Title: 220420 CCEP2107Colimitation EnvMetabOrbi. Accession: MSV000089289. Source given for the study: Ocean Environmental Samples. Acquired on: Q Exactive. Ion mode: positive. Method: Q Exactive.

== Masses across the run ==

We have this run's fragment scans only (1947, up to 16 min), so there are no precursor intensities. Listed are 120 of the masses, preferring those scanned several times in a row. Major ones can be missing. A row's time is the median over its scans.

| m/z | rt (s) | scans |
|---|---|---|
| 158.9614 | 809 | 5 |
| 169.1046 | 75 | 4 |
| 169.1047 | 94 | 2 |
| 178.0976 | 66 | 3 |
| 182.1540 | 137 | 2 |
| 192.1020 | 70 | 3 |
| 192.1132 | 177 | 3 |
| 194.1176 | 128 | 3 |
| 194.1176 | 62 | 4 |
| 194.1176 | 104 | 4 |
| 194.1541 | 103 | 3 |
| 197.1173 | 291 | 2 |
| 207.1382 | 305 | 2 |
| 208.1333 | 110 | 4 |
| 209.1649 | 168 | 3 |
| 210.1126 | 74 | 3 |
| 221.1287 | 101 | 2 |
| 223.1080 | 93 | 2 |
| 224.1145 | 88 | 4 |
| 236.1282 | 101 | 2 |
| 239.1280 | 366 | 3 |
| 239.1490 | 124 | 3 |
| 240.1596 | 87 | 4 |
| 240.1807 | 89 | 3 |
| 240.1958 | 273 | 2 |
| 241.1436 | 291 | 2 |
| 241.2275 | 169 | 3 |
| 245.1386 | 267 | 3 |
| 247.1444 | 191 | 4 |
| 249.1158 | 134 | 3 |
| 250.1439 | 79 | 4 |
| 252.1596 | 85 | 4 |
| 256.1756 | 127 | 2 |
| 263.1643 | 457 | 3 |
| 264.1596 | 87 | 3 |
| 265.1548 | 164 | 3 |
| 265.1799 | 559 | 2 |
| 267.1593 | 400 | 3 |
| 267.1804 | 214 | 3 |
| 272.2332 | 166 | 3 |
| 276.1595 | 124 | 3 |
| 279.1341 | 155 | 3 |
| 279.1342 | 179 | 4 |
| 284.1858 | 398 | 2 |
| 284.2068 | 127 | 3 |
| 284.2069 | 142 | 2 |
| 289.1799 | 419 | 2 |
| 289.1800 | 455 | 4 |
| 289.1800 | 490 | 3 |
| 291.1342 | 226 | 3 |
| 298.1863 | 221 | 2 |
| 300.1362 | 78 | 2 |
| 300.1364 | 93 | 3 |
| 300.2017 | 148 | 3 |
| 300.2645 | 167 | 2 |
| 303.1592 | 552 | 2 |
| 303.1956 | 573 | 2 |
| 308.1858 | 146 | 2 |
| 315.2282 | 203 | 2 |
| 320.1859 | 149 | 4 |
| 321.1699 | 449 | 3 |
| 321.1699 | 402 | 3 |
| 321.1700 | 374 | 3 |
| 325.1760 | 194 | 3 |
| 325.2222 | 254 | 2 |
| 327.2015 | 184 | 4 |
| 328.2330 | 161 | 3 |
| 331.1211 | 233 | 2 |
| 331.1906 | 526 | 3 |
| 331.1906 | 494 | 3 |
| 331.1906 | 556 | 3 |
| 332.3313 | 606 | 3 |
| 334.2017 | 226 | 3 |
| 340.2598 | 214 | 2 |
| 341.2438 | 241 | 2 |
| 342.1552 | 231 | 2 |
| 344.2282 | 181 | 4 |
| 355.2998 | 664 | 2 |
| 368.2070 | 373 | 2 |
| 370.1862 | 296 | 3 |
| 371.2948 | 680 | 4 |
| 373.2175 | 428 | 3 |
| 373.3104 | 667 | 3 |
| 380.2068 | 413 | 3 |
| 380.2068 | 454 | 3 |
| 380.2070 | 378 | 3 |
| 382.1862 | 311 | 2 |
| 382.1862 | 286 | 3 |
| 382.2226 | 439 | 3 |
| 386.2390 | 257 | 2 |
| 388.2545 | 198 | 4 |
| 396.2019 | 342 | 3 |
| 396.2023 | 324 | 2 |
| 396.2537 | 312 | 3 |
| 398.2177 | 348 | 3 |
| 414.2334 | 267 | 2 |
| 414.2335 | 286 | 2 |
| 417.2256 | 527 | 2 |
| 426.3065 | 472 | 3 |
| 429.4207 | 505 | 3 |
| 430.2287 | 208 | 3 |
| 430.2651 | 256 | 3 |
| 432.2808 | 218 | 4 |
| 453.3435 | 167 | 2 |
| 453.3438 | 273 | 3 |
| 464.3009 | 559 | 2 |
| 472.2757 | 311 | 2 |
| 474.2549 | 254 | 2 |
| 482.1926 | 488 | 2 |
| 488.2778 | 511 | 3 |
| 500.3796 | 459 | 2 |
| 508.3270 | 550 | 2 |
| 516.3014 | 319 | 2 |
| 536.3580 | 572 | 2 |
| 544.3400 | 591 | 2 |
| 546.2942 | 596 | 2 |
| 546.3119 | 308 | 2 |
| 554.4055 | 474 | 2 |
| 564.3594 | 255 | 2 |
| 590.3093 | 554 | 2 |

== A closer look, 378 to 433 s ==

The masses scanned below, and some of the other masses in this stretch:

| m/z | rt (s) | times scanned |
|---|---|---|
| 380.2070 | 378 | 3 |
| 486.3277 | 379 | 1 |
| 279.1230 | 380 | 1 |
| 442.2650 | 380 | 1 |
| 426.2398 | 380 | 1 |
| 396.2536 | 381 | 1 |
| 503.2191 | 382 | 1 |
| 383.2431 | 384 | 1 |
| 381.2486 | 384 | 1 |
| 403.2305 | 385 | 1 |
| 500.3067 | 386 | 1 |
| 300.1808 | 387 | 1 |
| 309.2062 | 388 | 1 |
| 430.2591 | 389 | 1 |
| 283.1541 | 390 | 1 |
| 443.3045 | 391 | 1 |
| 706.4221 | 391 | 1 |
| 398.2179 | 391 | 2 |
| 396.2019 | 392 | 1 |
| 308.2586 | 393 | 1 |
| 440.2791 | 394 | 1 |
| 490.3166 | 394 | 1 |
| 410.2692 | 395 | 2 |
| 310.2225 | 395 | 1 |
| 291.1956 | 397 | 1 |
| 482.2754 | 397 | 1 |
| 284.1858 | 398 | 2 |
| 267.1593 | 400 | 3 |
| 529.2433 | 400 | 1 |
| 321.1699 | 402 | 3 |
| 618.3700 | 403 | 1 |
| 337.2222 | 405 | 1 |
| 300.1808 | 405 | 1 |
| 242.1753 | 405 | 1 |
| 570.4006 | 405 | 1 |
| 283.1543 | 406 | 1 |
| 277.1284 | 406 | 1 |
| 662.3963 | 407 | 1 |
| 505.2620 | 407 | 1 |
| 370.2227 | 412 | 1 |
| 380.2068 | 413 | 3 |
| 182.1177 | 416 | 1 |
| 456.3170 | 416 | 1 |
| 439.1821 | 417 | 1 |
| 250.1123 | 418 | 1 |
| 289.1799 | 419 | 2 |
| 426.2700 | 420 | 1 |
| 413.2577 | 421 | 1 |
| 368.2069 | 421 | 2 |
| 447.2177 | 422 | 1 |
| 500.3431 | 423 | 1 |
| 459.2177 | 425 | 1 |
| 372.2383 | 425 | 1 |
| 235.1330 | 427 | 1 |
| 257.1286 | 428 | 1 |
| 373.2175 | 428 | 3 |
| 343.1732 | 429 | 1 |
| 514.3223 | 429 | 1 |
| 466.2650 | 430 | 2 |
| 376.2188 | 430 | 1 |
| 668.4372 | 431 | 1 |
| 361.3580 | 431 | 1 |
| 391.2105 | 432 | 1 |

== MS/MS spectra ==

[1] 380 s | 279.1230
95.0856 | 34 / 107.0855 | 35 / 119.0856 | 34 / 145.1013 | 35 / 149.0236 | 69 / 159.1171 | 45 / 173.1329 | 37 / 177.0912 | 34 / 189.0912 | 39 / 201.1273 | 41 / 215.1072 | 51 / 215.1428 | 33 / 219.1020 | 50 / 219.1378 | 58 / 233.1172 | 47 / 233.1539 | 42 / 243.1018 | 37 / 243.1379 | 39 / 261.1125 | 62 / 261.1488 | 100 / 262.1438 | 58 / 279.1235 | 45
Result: Composition C15H19O5+; not identified further. Estimated probability 1.00.
Fragment ions:
m/z 95.0856 C7H11+
m/z 107.0855 C8H11+
m/z 119.0856 C9H11+
m/z 145.1013 C11H13+
m/z 149.0236 C8H5O3+
m/z 159.1171 C12H15+
m/z 173.1329 C13H17+
m/z 177.0912 C11H13O2+
m/z 189.0912 C12H13O2+ (loss of C3H6O3)
m/z 201.1273 C14H17O+ (loss of CH2O4)
m/z 215.1072 C14H15O2+ (loss of CH2O2 + H2O)
m/z 219.1020 C13H15O3+ (loss of C2H4O2)
m/z 233.1172 C14H17O3+ (loss of CH2O2)
m/z 243.1018 C15H15O3+ (loss of 2 H2O)
m/z 261.1125 C15H17O4+ (loss of H2O)
m/z 279.1235 C15H19O5+ precursor

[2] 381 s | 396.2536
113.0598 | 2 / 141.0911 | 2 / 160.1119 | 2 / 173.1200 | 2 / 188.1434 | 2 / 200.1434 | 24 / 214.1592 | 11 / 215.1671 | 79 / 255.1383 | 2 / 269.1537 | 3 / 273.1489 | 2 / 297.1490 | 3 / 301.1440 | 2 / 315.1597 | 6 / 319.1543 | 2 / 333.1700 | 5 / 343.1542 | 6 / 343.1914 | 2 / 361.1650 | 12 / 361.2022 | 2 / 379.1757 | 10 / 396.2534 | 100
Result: Formula candidates: C25H34NO3+ 0.26. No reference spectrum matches.

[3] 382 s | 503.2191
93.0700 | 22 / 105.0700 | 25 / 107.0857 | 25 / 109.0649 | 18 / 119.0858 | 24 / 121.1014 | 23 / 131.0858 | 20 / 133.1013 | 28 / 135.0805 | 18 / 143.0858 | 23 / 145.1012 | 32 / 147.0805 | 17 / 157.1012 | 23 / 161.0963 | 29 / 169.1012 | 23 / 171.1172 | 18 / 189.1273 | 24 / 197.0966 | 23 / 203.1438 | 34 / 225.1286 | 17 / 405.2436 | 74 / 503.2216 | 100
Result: Precursor loses H3PO4 to 405.2436. Small ions: 171.1172 C13H15+, 169.1012 C13H13+, 157.1012 C12H13+, 145.1012 C11H13+, 143.0858 C11H11+, 135.0805 C9H11O+, 133.1013 C10H13+, 131.0858 C10H11+, 119.0858 C9H11+, 109.0649 C7H9O+, 107.0857 C8H11+, 105.0700 C8H9+, 93.0700 C7H9+. Formula candidates: C27H36O7P+ 0.31. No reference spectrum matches.

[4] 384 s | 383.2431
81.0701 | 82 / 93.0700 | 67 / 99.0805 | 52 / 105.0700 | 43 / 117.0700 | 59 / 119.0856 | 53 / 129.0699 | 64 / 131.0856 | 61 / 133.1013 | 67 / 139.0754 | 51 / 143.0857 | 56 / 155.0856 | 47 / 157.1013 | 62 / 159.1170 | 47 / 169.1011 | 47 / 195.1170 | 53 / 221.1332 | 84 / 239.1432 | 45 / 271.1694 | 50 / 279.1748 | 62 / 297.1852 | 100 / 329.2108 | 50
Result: Ion C21H35O6+, likely [M+H]+ of C21H34O6; structure open. Estimated probability 0.98.
Fragment ions:
m/z 81.0701 C6H9+
m/z 93.0700 C7H9+
m/z 99.0805 C6H11O+
m/z 105.0700 C8H9+
m/z 117.0700 C9H9+
m/z 119.0856 C9H11+
m/z 129.0699 C10H9+
m/z 131.0856 C10H11+
m/z 133.1013 C10H13+
m/z 139.0754 C8H11O2+
m/z 143.0857 C11H11+
m/z 155.0856 C12H11+
m/z 157.1013 C12H13+
m/z 159.1170 C12H15+
m/z 169.1011 C13H13+
m/z 195.1170 C15H15+
m/z 271.1694 C18H23O2+
m/z 279.1748 C20H23O+
m/z 297.1852 C20H25O2+
m/z 329.2108 C21H29O3+ (loss of 3 H2O)
Structure candidates for C21H34O6 [M+H]+, most likely first:
COC(=O)CCCC=CCC1C(O)CC(O)C1C=CC(O)CCCC(C)=O: 0.10
other: 0.90

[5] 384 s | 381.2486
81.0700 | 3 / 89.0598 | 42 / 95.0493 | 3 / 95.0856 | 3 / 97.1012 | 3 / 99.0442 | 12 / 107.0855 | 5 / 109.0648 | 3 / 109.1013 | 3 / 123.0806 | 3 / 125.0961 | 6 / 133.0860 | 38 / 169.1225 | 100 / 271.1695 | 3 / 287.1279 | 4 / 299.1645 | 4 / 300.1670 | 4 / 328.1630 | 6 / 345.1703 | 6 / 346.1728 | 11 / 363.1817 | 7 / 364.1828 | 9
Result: Tentative composition C18H37O8+. Estimated probability 0.57.
Fragment ions:
m/z 89.0598 C4H9O2+
m/z 99.0442 C5H7O2+
m/z 107.0855 C8H11+
m/z 125.0961 C8H13O+
m/z 133.0860 C6H13O3+
m/z 169.1225 C10H17O2+

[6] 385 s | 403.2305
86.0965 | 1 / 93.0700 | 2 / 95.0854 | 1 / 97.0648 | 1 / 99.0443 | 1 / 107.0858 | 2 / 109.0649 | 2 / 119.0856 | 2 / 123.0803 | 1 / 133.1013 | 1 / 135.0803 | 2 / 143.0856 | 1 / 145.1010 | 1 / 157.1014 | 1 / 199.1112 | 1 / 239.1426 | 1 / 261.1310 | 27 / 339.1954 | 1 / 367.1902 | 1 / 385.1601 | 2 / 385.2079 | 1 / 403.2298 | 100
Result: Ion C18H36NaO8+, likely [M+Na]+ of C18H36O8; structure open. This ion alone may not settle the call. Estimated probability 0.91.
Fragment ions:
m/z 93.0700 C7H9+
m/z 95.0854 C7H11+
m/z 99.0443 C5H7O2+
m/z 107.0858 C8H11+
m/z 109.0649 C7H9O+
m/z 119.0856 C9H11+
m/z 133.1013 C10H13+
m/z 135.0803 C9H11O+
m/z 143.0856 C11H11+
m/z 145.1010 C11H13+
m/z 157.1014 C12H13+
m/z 199.1112 C14H15O+
m/z 261.1310 C10H22NaO6+
m/z 403.2298 C18H36NaO8+ precursor

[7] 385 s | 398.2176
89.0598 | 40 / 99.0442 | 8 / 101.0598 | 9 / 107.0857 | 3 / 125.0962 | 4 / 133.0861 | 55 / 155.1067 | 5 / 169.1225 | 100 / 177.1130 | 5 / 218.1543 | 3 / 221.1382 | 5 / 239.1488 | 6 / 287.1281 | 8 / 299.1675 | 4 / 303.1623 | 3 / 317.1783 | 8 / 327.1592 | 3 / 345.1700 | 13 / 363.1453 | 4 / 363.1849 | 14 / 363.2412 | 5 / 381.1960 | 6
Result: Ion C20H32NO7+, likely [M+NH4]+ of C20H28O7; structure open. Estimated probability 0.85.
Fragment ions:
m/z 89.0598 C4H9O2+
m/z 99.0442 C5H7O2+
m/z 101.0598 C5H9O2+
m/z 125.0962 C8H13O+
m/z 133.0861 C6H13O3+
m/z 155.1067 C9H15O2+
m/z 169.1225 C10H17O2+
m/z 177.1130 C8H17O4+
m/z 221.1382 C10H21O5+
m/z 239.1488 C10H23O6+
m/z 287.1281 C17H19O4+
m/z 345.1700 C20H25O5+ (loss of 2 H2O + NH3)

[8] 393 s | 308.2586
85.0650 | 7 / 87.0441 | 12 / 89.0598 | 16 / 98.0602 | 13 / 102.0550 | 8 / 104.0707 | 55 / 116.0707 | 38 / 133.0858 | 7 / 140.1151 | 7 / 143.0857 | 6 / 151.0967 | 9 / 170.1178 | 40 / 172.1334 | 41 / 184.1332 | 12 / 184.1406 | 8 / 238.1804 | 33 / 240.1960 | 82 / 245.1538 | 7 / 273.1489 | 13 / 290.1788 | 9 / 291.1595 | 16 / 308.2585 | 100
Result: Composition C19H34NO2+; not identified further. Estimated probability 1.00.
Fragment ions:
m/z 85.0650 C5H9O+
m/z 87.0441 C4H7O2+
m/z 98.0602 C5H8NO+
m/z 102.0550 C4H8NO2+
m/z 104.0707 C4H10NO2+
m/z 116.0707 C5H10NO2+
m/z 143.0857 C11H11+
m/z 170.1178 C9H16NO2+
m/z 172.1334 C9H18NO2+
m/z 184.1332 C10H18NO2+
m/z 238.1804 C14H24NO2+ (loss of C5H10)
m/z 240.1960 C14H26NO2+ (loss of C5H8)
m/z 308.2585 C19H34NO2+ precursor

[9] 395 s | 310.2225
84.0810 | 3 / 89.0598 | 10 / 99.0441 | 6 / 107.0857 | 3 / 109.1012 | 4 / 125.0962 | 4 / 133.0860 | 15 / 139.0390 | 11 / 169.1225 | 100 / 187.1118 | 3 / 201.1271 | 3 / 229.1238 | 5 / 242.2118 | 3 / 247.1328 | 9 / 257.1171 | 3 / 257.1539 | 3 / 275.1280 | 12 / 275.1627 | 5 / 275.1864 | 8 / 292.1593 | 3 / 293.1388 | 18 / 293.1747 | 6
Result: Tentative composition C14H32NO6+. Estimated probability 0.59.
Fragment ions:
m/z 89.0598 C4H9O2+
m/z 99.0441 C5H7O2+
m/z 133.0860 C6H13O3+
m/z 139.0390 C7H7O3+
m/z 169.1225 C10H17O2+
m/z 275.1864 C14H27O5+ (loss of H2O + NH3)

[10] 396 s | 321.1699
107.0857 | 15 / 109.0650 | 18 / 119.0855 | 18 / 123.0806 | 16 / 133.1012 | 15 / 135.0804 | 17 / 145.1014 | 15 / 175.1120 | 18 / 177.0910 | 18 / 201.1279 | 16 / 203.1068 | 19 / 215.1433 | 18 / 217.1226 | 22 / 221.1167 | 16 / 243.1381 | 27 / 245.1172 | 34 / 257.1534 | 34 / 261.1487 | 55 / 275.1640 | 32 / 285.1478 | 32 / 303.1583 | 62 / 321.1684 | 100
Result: Ion C18H25O5+, likely [M+H]+ of C18H24O5; structure open. Estimated probability 0.88.
Fragment ions:
m/z 107.0857 C8H11+
m/z 109.0650 C7H9O+
m/z 119.0855 C9H11+
m/z 123.0806 C8H11O+
m/z 133.1012 C10H13+
m/z 135.0804 C9H11O+
m/z 145.1014 C11H13+
m/z 175.1120 C12H15O+
m/z 177.0910 C11H13O2+
m/z 201.1279 C14H17O+
m/z 203.1068 C13H15O2+
m/z 215.1433 C15H19O+
m/z 217.1226 C14H17O2+
m/z 221.1167 C13H17O3+
m/z 243.1381 C16H19O2+ (loss of C2H6O3)
m/z 245.1172 C15H17O3+ (loss of C3H8O2)
m/z 257.1534 C17H21O2+ (loss of CH2O2 + H2O)
m/z 261.1487 C16H21O3+ (loss of C2H4O2)
m/z 275.1640 C17H23O3+ (loss of CH2O2)
m/z 285.1478 C18H21O3+ (loss of 2 H2O)
m/z 321.1684 C18H25O5+ precursor

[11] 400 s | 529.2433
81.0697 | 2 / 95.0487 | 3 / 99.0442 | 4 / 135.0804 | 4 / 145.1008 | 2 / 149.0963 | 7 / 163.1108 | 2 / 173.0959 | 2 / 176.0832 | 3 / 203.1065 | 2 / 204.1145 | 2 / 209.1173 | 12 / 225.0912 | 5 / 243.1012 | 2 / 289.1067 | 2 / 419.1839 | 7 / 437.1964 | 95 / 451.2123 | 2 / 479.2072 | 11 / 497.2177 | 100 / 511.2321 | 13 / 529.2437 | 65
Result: Composition C29H37O9+; not identified further. Estimated probability 1.00.
Fragment ions:
m/z 149.0963 C10H13O+
m/z 209.1173 C12H17O3+
m/z 225.0912 C15H13O2+
m/z 437.1964 C26H29O6+ (loss of C3H8O3)
m/z 479.2072 C28H31O7+
m/z 497.2177 C28H33O8+ (loss of CH4O)
m/z 511.2321 C29H35O8+ (loss of H2O)
m/z 529.2437 C29H37O9+ precursor

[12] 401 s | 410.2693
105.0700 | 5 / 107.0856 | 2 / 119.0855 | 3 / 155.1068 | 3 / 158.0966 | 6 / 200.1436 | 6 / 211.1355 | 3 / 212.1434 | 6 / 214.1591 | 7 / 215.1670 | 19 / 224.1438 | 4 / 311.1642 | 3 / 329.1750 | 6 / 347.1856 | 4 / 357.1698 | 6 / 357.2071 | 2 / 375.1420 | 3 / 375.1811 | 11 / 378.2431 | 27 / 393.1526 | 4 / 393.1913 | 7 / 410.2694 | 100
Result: [M+H]+ of C26H35NO3; a weak lead is COC(=O)C=C1CCC2C3CC=C4C=C(N5CCCC5)CCC4(C)C3C(=O)CC12C or something close to it. Estimated probability 0.50.
Fragment ions:
m/z 105.0700 C8H9+
m/z 107.0856 C8H11+
m/z 119.0855 C9H11+
m/z 155.1068 C9H15O2+
m/z 158.0966 C11H12N+
m/z 200.1436 C14H18N+
m/z 211.1355 C15H17N+•
m/z 212.1434 C15H18N+
m/z 214.1591 C15H20N+
m/z 215.1670 C15H21N+•
m/z 224.1438 C16H18N+
m/z 311.1642 C20H23O3+ (loss of C6H13N)
m/z 378.2431 C25H32NO2+ (loss of CH4O)
m/z 410.2694 C26H36NO3+ precursor
Structure candidates for C26H35NO3 [M+H]+, most likely first:
COC(=O)C=C1CCC2C3CC=C4C=C(N5CCCC5)CCC4(C)C3C(=O)CC12C: 0.16
other: 0.84

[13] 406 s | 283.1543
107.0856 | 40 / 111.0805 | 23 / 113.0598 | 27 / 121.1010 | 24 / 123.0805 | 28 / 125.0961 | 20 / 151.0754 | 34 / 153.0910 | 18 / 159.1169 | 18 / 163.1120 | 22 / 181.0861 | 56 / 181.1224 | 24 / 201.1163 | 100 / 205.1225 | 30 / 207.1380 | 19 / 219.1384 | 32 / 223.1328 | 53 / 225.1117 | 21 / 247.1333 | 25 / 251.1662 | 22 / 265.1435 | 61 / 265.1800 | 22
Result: Composition C15H23O5+; not identified further. Estimated probability 1.00.
Fragment ions:
m/z 107.0856 C8H11+
m/z 111.0805 C7H11O+
m/z 113.0598 C6H9O2+
m/z 123.0805 C8H11O+
m/z 125.0961 C8H13O+
m/z 151.0754 C9H11O2+
m/z 153.0910 C9H13O2+
m/z 159.1169 C12H15+
m/z 163.1120 C11H15O+
m/z 181.0861 C10H13O3+
m/z 181.1224 C11H17O2+
m/z 205.1225 C13H17O2+ (loss of C2H6O3)
m/z 207.1380 C13H19O2+ (loss of C2H4O3)
m/z 219.1384 C14H19O2+ (loss of CH2O2 + H2O)
m/z 223.1328 C13H19O3+ (loss of C2H4O2)
m/z 225.1117 C12H17O4+ (loss of C3H6O)
m/z 247.1333 C15H19O3+ (loss of 2 H2O)
m/z 265.1435 C15H21O4+ (loss of H2O)

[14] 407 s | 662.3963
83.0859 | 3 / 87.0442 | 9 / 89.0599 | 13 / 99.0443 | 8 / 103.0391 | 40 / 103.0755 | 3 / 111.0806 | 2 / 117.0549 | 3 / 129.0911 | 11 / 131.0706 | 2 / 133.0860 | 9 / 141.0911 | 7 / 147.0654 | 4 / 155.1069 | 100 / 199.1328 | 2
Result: Ion C29H60NO15+, likely [M+NH4]+ of C29H56O15; structure open. Estimated probability 0.90. Likely class: Carboxylic acids and derivatives. This scan alone may not settle the call.
Fragment ions:
m/z 87.0442 C4H7O2+
m/z 89.0599 C4H9O2+
m/z 99.0443 C5H7O2+
m/z 103.0391 C4H7O3+
m/z 129.0911 C7H13O2+
m/z 133.0860 C6H13O3+
m/z 141.0911 C8H13O2+
m/z 155.1069 C9H15O2+
Structure candidates for C29H56O15 [M+NH4]+, most likely first:
COC(=O)COCCOCCOCCOCCOCCOCCOCCOCCOCCOCCOCC(=O)OC(C)(C)C: 0.15
CC(C)(C)OC(=O)COCCOCCOCCOCCOCCOCCOCCOCCOCCOCCOCCC(=O)O: 0.04
C=COCCOCCOCCOCCOCCOCCOCCOCCOCCOCCOCCOCCOCC(=O)OC: 0.03
other: 0.78

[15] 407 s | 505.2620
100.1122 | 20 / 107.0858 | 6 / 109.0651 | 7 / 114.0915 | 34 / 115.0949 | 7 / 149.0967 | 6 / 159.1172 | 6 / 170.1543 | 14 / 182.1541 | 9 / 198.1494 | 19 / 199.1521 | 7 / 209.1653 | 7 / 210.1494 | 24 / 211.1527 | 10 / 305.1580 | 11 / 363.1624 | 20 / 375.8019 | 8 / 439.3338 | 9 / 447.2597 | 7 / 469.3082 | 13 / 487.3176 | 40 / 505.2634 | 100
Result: Composition C22H42NaO11+; not identified further. This ion alone may not settle the call. Much of the strong signal is not assigned to this ion.

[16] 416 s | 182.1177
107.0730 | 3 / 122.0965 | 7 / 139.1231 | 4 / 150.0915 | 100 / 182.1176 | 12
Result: Ion C10H16NO2+, likely [M+H]+ of C10H15NO2; structure open. Estimated probability 0.93.
Fragment ions:
m/z 122.0965 C8H12N+ (loss of C2H4O2)
m/z 150.0915 C9H12NO+ (loss of CH4O)
m/z 182.1176 C10H16NO2+ precursor

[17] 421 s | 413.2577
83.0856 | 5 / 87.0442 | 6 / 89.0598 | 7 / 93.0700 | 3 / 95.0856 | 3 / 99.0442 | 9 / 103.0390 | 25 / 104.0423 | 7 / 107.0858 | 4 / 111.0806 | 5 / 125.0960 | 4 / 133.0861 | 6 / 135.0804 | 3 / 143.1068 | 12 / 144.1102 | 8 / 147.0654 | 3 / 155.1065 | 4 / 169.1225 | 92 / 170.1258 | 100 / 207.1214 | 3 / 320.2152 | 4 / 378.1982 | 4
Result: Tentative composition C18H38NO9+. The selected precursor is its M+1 isotope peak. Estimated probability 0.65.

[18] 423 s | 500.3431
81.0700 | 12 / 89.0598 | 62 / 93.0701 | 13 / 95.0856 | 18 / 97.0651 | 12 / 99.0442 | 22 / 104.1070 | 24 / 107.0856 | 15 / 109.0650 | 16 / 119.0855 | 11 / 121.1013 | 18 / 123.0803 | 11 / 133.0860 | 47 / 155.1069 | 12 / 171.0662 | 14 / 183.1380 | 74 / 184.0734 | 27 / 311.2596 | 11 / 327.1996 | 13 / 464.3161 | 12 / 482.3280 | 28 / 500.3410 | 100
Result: Small ions: 171.0662 C9H7N4+, 155.1069 C9H15O2+, 133.0860 C6H13O3+, 123.0803 C8H11O+, 119.0855 C9H11+, 109.0650 C7H9O+, 107.0856 C8H11+, 104.1070 C5H14NO+, 99.0442 C5H7O2+, 97.0651 C6H9O+, 95.0856 C7H11+, 93.0701 C7H9+, 89.0598 C4H9O2+, 81.0700 C6H9+. Often a marker: 133.0860 (polyethylene glycol unit), 104.1070 (choline), 89.0598 (polyethylene glycol unit); isomers are possible. Formula candidates: C23H50NO10+ 0.45. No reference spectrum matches.

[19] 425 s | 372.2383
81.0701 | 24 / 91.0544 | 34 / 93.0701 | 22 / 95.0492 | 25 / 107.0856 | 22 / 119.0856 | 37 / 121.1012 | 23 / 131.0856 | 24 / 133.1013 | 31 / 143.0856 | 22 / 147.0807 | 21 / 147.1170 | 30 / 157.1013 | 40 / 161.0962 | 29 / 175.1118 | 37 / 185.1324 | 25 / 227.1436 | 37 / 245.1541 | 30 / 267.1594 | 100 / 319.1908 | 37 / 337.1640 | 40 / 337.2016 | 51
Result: Ion C19H34NO6+, likely [M+NH4]+ of C19H30O6; structure open. Estimated probability 0.98.
Fragment ions:
m/z 81.0701 C6H9+
m/z 91.0544 C7H7+
m/z 93.0701 C7H9+
m/z 95.0492 C6H7O+
m/z 107.0856 C8H11+
m/z 119.0856 C9H11+
m/z 131.0856 C10H11+
m/z 133.1013 C10H13+
m/z 143.0856 C11H11+
m/z 147.0807 C10H11O+
m/z 147.1170 C11H15+
m/z 157.1013 C12H13+
m/z 161.0962 C11H13O+
m/z 175.1118 C12H15O+
m/z 185.1324 C14H17+
m/z 227.1436 C16H19O+
m/z 245.1541 C16H21O2+
m/z 267.1594 C15H23O4+
m/z 319.1908 C19H27O4+ (loss of 2 H2O + NH3)
m/z 337.2016 C19H29O5+ (loss of H2O + NH3)

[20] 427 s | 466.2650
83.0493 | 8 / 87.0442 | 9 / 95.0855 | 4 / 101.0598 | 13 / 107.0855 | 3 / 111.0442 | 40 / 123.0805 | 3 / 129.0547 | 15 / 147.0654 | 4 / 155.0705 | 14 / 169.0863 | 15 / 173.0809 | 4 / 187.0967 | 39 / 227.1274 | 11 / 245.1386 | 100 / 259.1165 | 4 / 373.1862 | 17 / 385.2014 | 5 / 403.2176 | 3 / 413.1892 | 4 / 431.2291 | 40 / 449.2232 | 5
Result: Ion C21H40NO10+, likely [M+NH4]+ of C21H36O10; structure open. Estimated probability 0.93.
Fragment ions:
m/z 83.0493 C5H7O+
m/z 87.0442 C4H7O2+
m/z 101.0598 C5H9O2+
m/z 111.0442 C6H7O2+
m/z 129.0547 C6H9O3+
m/z 155.0705 C8H11O3+
m/z 169.0863 C9H13O3+
m/z 173.0809 C8H13O4+
m/z 187.0967 C9H15O4+
m/z 227.1274 C12H19O4+
m/z 245.1386 C12H21O5+
m/z 373.1862 C18H29O8+
m/z 431.2291 C21H35O9+ (loss of H2O + NH3)

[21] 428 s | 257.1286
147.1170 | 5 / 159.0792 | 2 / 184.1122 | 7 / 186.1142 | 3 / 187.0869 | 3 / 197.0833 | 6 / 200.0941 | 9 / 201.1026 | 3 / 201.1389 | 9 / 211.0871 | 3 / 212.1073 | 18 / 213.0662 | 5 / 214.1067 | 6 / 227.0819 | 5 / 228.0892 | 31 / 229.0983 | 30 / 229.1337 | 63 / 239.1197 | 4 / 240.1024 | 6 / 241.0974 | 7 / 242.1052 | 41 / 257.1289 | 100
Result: Composition C15H17N2O2+; not identified further. Estimated probability 1.00.
Fragment ions:
m/z 147.1170 C11H15+
m/z 184.1122 C13H14N+ (loss of C2H3NO2)
m/z 187.0869 C11H11N2O+ (loss of C4H6O)
m/z 200.0941 C12H12N2O+•
m/z 201.1026 C12H13N2O+ (loss of C3H4O)
m/z 201.1389 C13H17N2+ (loss of C2O2)
m/z 211.0871 C13H11N2O+ (loss of C2H6O)
m/z 212.1073 C14H14NO+ (loss of CH3NO)
m/z 213.0662 C12H9N2O2+ (loss of C3H8)
m/z 227.0819 C13H11N2O2+ (loss of C2H6)
m/z 228.0892 C13H12N2O2+•
m/z 229.0983 C13H13N2O2+ (loss of C2H4)
m/z 229.1337 C14H17N2O+ (loss of CO)
m/z 240.1024 C15H14NO2+ (loss of NH3)
m/z 241.0974 C14H13N2O2+ (loss of CH4)
m/z 242.1052 C14H14N2O2+•
m/z 257.1289 C15H17N2O2+ precursor

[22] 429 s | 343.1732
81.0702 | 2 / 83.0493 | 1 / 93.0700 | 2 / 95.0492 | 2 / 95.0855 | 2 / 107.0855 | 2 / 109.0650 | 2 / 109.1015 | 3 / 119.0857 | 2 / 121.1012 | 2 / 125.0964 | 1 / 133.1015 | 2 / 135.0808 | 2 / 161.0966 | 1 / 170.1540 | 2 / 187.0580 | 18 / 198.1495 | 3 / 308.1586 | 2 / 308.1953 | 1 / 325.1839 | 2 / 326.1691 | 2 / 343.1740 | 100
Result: Tentative composition C15H28NaO7+. This ion alone may not settle the call. Estimated probability 0.59.
Fragment ions:
m/z 81.0702 C6H9+
m/z 83.0493 C5H7O+
m/z 93.0700 C7H9+
m/z 95.0492 C6H7O+
m/z 95.0855 C7H11+
m/z 107.0855 C8H11+
m/z 109.0650 C7H9O+
m/z 109.1015 C8H13+
m/z 119.0857 C9H11+
m/z 125.0964 C8H13O+
m/z 133.1015 C10H13+
m/z 135.0808 C9H11O+
m/z 161.0966 C11H13O+
m/z 187.0580 C6H12NaO5+
m/z 343.1740 C15H28NaO7+ precursor

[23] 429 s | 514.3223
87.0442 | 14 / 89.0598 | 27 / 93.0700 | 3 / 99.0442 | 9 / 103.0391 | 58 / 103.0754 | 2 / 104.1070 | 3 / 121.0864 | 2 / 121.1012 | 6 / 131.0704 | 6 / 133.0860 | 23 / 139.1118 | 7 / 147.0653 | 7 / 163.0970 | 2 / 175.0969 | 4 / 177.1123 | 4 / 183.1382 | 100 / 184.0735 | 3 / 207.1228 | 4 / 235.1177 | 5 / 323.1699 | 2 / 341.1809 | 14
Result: Ion C23H48NO11+, likely [M+NH4]+ of C23H44O11; structure open. Estimated probability 0.95.
Fragment ions:
m/z 87.0442 C4H7O2+
m/z 89.0598 C4H9O2+
m/z 99.0442 C5H7O2+
m/z 103.0391 C4H7O3+
m/z 131.0704 C6H11O3+
m/z 133.0860 C6H13O3+
m/z 139.1118 C9H15O+
m/z 147.0653 C6H11O4+
m/z 183.1382 C11H19O2+
m/z 235.1177 C10H19O6+
m/z 341.1809 C14H29O9+

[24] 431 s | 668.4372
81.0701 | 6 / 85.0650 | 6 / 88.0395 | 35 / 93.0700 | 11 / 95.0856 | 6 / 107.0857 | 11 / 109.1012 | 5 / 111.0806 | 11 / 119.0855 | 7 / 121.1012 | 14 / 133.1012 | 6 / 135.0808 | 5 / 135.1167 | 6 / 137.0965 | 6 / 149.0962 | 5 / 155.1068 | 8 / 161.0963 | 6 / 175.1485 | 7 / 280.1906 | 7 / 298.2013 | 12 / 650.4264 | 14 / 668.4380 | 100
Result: Composition C36H62NO10+; not identified further. Estimated probability 0.99.
Fragment ions:
m/z 81.0701 C6H9+
m/z 85.0650 C5H9O+
m/z 88.0395 C3H6NO2+
m/z 93.0700 C7H9+
m/z 95.0856 C7H11+
m/z 107.0857 C8H11+
m/z 109.1012 C8H13+
m/z 111.0806 C7H11O+
m/z 119.0855 C9H11+
m/z 133.1012 C10H13+
m/z 135.0808 C9H11O+
m/z 135.1167 C10H15+
m/z 137.0965 C9H13O+
m/z 149.0962 C10H13O+
m/z 155.1068 C9H15O2+
m/z 161.0963 C11H13O+
m/z 175.1485 C13H19+
m/z 280.1906 C16H26NO3+
m/z 298.2013 C16H28NO4+
m/z 650.4264 C36H60NO9+ (loss of H2O)
m/z 668.4380 C36H62NO10+ precursor

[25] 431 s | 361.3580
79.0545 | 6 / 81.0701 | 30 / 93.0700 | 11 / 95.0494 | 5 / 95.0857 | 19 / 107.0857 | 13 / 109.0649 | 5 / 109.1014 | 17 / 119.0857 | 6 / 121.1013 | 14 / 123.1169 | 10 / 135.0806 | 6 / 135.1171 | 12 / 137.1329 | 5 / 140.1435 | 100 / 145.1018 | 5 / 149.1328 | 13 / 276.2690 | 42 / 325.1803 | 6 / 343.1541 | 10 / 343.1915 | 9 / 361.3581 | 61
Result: Ion C24H45N2+, likely [M+H]+ of C24H44N2; structure open. Estimated probability 0.94.
Fragment ions:
m/z 79.0545 C6H7+
m/z 81.0701 C6H9+
m/z 93.0700 C7H9+
m/z 95.0857 C7H11+
m/z 107.0857 C8H11+
m/z 109.1014 C8H13+
m/z 119.0857 C9H11+
m/z 123.1169 C9H15+
m/z 135.1171 C10H15+
m/z 137.1329 C10H17+
m/z 140.1435 C9H18N+
m/z 145.1018 C11H13+
m/z 149.1328 C11H17+
m/z 276.2690 C19H34N+ (loss of C5H11N)
m/z 361.3581 C24H45N2+ precursor

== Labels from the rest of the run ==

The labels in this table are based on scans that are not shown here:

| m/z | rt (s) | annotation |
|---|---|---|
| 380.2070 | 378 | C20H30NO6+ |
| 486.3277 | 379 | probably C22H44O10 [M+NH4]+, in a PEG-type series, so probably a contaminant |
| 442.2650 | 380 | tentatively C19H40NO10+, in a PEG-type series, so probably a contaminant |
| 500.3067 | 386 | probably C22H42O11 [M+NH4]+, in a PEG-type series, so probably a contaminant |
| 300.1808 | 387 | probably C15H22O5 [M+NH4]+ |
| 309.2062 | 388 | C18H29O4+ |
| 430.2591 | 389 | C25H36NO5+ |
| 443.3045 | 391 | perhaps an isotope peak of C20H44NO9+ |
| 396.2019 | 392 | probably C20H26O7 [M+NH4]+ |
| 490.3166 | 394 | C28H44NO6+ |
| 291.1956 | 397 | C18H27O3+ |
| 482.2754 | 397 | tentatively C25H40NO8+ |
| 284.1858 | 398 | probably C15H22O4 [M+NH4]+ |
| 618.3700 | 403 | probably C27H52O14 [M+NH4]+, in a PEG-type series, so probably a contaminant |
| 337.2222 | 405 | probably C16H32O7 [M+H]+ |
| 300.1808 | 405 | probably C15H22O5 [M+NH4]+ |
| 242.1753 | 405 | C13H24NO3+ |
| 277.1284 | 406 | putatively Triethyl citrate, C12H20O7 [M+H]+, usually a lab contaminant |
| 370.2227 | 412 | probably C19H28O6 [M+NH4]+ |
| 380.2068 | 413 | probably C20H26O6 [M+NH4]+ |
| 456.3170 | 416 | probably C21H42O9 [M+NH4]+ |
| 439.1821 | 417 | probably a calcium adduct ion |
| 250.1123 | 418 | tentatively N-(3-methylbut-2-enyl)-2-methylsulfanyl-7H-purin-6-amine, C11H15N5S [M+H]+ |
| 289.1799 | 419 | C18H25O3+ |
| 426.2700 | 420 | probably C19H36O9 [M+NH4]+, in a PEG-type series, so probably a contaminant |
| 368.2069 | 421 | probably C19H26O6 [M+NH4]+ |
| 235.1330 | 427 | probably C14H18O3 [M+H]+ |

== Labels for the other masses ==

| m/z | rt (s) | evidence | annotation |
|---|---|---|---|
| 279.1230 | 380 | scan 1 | C15H19O5+ |
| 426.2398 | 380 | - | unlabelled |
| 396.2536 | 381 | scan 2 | unlabelled |
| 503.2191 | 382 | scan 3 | unlabelled |
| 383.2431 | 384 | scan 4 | probably C21H34O6 [M+H]+ |
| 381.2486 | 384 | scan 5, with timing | probably [M+H]+ of the molecule that gives 403.2305 (C18H36O8) |
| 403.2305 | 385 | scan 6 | probably C18H36O8 [M+Na]+ |
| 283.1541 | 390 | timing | probably [M+H]+ of the molecule that gives 300.1808 (C15H22O5) |
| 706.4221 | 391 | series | probably an ethoxylated polymer, in a series 44.026 Da apart in neutral mass |
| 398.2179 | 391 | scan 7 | probably C20H28O7 [M+NH4]+ |
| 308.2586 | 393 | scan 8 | C19H34NO2+ |
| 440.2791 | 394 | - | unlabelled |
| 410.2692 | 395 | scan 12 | tentatively COC(=O)C=C1CCC2C3CC=C4C=C(N5CCCC5)CCC4(C)C3C(=O)CC12C or an isomer, C26H35NO3 [M+H]+ |
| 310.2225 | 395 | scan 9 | tentatively C14H32NO6+, in a PEG-type series, so probably a contaminant |
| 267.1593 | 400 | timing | probably [M+H]+ of the molecule that gives 284.1858 (C15H22O4) |
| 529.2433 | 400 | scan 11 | C29H37O9+ |
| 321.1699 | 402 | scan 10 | probably C18H24O5 [M+H]+ |
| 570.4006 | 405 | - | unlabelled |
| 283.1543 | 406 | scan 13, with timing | probably [M+H]+ of the molecule that gives 300.1808 (C15H22O5) |
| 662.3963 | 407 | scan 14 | probably C29H56O15 [M+NH4]+, in a PEG-type series, so probably a contaminant |
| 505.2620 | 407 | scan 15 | probably C22H42NaO11+ (the spectrum may be mixed) |
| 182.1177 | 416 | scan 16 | probably C10H15NO2 [M+H]+ |
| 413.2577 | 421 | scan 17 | perhaps an isotope peak of C18H38NO9+ |
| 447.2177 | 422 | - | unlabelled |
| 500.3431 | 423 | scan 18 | unlabelled |
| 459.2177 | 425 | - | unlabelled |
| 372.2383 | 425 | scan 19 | probably C19H30O6 [M+NH4]+ |
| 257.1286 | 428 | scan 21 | C15H17N2O2+ |
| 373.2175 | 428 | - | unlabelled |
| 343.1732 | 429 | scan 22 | tentatively C15H28NaO7+ |
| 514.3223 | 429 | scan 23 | probably C23H44O11 [M+NH4]+, in a PEG-type series, so probably a contaminant |
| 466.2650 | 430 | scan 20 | probably C21H36O10 [M+NH4]+ |
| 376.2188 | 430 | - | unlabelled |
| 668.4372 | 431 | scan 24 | C36H62NO10+ |
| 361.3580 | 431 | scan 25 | probably C24H44N2 [M+H]+ |
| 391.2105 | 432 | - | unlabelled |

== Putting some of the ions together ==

- At 385 s, 2 masses probably come from one molecule, C18H36O8: 403.2305 [M+Na]+ and 381.2486 [M+H]+.
- At 387 s, 2 masses probably come from one molecule, C15H22O5: 300.1808 [M+NH4]+ and 283.1541 [M+H]+.
- At 398 s, 2 masses probably come from one molecule, C15H22O4: 284.1858 [M+NH4]+ and 267.1593 [M+H]+.
- At 405 s, 2 masses probably come from one molecule, C15H22O5: 300.1808 [M+NH4]+ and 283.1543 [M+H]+.